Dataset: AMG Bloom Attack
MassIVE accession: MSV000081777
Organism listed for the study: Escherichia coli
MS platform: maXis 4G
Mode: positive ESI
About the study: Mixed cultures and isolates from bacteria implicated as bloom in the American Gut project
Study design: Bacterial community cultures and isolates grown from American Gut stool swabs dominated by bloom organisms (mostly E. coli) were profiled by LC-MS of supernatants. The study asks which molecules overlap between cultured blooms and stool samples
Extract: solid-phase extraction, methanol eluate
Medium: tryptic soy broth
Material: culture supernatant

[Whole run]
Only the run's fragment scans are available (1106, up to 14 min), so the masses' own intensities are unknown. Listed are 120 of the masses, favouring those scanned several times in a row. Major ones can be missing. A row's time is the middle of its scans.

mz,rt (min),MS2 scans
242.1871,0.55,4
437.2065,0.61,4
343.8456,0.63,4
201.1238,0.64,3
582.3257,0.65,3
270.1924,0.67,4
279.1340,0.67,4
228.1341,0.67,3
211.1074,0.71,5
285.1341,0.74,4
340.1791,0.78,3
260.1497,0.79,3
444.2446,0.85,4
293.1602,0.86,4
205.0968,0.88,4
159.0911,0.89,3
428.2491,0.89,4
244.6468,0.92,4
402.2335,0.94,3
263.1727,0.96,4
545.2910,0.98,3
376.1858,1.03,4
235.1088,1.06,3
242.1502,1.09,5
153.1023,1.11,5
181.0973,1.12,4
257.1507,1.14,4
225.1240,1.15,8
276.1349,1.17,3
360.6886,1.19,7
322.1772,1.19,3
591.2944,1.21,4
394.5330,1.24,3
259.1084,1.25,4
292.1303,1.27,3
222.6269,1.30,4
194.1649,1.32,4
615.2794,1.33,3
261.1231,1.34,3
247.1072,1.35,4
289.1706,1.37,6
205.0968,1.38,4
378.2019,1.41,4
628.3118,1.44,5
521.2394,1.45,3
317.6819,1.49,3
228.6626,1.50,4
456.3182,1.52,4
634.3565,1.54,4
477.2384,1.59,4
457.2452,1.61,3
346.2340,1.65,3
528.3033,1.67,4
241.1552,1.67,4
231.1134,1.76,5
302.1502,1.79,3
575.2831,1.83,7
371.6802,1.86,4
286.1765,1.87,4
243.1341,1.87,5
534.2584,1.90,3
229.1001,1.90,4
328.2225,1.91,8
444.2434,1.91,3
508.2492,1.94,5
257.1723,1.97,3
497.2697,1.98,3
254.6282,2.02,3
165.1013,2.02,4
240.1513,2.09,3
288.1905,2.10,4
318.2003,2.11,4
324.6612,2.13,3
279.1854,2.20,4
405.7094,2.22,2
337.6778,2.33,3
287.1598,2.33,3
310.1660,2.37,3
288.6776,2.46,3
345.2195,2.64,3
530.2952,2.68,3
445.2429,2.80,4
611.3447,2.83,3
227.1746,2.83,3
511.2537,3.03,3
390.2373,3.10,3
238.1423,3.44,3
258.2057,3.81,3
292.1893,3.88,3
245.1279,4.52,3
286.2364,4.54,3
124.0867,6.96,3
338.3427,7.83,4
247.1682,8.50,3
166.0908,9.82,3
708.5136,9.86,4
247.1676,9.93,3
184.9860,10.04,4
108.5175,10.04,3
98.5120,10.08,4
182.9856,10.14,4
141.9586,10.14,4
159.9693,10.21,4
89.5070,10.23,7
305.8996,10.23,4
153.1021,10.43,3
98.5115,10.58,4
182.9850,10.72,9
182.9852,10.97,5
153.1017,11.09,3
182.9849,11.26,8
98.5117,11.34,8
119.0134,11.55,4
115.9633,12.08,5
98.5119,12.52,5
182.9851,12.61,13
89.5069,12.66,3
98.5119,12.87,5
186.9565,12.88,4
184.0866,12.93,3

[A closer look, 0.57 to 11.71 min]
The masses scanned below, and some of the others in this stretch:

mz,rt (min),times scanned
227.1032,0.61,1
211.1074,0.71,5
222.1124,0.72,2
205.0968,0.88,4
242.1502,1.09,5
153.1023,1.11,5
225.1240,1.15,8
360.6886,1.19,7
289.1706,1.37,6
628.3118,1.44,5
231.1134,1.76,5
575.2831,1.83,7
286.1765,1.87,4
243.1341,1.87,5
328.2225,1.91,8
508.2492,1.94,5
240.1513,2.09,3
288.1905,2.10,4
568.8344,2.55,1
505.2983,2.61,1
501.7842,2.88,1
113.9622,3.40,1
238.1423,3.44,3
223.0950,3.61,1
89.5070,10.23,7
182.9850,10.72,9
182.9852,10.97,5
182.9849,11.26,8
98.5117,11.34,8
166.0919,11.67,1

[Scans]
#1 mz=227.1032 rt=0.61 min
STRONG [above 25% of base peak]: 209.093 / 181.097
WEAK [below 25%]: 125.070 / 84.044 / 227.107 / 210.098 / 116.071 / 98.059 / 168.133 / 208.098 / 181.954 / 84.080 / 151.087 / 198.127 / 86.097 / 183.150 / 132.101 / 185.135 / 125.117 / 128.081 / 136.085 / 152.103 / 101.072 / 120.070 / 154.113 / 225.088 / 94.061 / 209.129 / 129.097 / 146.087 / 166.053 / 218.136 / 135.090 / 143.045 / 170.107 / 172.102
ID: Likely Cyclo(Pro-Glu), O=C(O)CCC1NC(=O)C2CCCN2C1=O or a close isomer (C10H14N2O4, [M+H]+). Estimated probability 0.71. Class: Carboxylic acids and derivatives.
Peaks:
209.093 C10H13N2O3+ loss of H2O
181.097 C9H13N2O2+ loss of CH2O2
151.087 C8H11N2O+ loss of C2H4O3
125.070 C6H9N2O+
116.071 C5H10NO2+
98.059 C5H8NO+
86.097 C5H12N+
84.080 C5H10N+
84.044 C4H6NO+

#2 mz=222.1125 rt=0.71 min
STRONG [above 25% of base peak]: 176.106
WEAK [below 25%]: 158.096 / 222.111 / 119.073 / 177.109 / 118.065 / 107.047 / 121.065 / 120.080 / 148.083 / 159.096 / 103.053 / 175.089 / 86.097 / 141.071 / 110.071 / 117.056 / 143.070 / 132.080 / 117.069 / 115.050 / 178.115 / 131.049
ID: C12H16NO3+; most likely C12H15NO3 as [M+H]+. No structure assigned. Estimated probability 0.82.
Peaks:
222.111 C12H16NO3+ (precursor)
176.106 C11H14NO+ loss of CH2O2
158.096 C11H12N+ loss of CH2O2 + H2O
121.065 C8H9O+
118.065 C8H8N+

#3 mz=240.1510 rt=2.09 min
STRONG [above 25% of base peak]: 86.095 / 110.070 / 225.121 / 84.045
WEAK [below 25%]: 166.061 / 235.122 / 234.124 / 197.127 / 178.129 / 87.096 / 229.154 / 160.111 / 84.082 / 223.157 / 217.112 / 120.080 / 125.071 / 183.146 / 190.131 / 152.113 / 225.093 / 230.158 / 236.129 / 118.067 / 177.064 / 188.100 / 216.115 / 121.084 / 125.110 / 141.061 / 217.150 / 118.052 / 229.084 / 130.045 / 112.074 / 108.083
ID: Small ions: 86.095 C5H12N+. Formula: undetermined. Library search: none.

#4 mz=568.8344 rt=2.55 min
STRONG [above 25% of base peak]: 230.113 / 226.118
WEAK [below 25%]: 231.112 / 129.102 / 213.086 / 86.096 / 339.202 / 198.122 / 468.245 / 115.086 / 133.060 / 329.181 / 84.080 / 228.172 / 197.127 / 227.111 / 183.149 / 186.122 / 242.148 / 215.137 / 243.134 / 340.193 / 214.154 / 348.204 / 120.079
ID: Small ions: 115.086 C5H11N2O+, 86.096 C5H12N+. Formula: undetermined. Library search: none.

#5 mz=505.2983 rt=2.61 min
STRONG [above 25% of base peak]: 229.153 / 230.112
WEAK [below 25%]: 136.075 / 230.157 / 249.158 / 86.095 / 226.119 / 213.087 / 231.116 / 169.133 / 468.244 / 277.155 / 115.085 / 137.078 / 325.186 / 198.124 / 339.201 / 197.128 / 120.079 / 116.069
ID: C26H41N4O6+; most likely C26H40N4O6 as [M+H]+. No structure assigned. Estimated probability 0.89.
Peaks:
249.158 C14H21N2O2+
230.112 C9H16N3O4+
229.153 C11H21N2O3+
226.119 C10H16N3O3+
213.087 C9H13N2O4+
136.075 C8H10NO+
86.095 C5H12N+

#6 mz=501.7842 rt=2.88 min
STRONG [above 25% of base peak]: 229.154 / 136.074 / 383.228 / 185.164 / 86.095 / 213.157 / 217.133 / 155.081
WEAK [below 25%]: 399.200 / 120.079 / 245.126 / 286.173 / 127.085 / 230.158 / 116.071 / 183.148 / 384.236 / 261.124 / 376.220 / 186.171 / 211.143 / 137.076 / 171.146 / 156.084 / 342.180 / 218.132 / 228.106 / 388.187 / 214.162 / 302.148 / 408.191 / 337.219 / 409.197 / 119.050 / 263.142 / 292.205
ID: Small ions: 116.071 C5H10NO2+, 86.095 C5H12N+. Formula: undetermined. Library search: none.

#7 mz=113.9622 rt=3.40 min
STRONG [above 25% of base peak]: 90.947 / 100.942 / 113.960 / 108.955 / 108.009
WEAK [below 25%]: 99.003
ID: Probably not a sample metabolite as such: iron adduct ion, FeC2H4NO+. A better scan would help confirm this. Estimated probability 0.86.

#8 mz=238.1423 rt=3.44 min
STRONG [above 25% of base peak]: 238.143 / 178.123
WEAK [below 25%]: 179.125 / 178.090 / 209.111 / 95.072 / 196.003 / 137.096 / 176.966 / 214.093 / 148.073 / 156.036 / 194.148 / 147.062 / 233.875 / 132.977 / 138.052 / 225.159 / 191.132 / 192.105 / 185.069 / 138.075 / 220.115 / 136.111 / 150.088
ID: C13H20NO3+; most likely C13H19NO3 as [M+H]+. No structure assigned. A better scan would help confirm this. Estimated probability 0.79.
Peaks:
238.143 C13H20NO3+ (precursor)
178.123 C11H16NO+ loss of C2H4O2
137.096 C9H13O+
136.111 C9H14N+

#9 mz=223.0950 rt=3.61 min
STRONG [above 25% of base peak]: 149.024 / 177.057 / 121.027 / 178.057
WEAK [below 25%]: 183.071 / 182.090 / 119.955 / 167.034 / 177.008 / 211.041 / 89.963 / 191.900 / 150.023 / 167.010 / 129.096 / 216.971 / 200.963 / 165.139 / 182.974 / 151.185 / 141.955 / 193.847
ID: C12H15O4+; most likely C12H14O4 as [M+H]+. No structure assigned. Estimated probability 0.79.
Structure candidates for C12H14O4 [M+H]+, most likely first:
Diethyl phthalate, CCOC(=O)c1ccccc1C(=O)OCC: 43%
other: 57%
Peaks:
167.034 C8H7O4+ loss of C4H8
149.024 C8H5O3+ loss of C4H10O
121.027 C7H5O2+

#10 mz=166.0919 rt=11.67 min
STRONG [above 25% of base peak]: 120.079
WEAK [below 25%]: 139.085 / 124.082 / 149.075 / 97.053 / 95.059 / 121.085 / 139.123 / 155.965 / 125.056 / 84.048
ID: Mass differences fit C2H2O to 124.082. Formula: undetermined. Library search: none.

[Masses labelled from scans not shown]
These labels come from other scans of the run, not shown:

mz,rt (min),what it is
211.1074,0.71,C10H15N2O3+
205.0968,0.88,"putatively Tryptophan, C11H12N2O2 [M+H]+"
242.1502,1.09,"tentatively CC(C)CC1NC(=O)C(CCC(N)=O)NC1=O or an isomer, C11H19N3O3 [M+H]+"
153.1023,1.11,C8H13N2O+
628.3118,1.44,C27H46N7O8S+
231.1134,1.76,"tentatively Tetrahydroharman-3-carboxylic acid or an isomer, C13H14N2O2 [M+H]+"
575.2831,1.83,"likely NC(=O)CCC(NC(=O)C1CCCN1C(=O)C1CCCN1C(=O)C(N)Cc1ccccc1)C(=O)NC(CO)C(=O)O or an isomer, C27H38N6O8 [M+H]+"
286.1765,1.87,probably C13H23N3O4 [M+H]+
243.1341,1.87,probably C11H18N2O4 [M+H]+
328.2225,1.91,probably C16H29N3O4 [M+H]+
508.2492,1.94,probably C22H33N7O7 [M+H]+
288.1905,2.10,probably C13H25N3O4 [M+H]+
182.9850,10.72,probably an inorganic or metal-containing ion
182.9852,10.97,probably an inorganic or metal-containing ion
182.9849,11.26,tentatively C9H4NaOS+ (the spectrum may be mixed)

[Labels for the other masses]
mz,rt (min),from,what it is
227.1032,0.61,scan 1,"likely Cyclo(Pro-Glu) or an isomer, C10H14N2O4 [M+H]+"
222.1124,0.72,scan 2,probably C12H15NO3 [M+H]+
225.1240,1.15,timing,probably [M+H-NH3]+ of the molecule that gives 242.1502 (tentatively CC(C)CC1NC(=O)C(CCC(N)=O)NC1=O or an isomer)
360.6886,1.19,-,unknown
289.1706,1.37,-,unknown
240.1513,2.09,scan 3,unknown
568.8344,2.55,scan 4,unknown
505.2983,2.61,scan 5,probably C26H40N4O6 [M+H]+
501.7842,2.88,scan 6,unknown
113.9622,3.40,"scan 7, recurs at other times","probably an iron adduct ion (perhaps background, or a peak's tail)"
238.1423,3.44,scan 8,probably C13H19NO3 [M+H]+
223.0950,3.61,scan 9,probably C12H14O4 [M+H]+
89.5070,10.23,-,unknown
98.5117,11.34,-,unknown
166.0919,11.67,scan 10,unknown

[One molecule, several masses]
- At 1.09 min, 2 masses probably come from one molecule, tentatively CC(C)CC1NC(=O)C(CCC(N)=O)NC1=O or an isomer (C11H19N3O3): 242.1502 [M+H]+ and 225.1240 [M+H-NH3]+.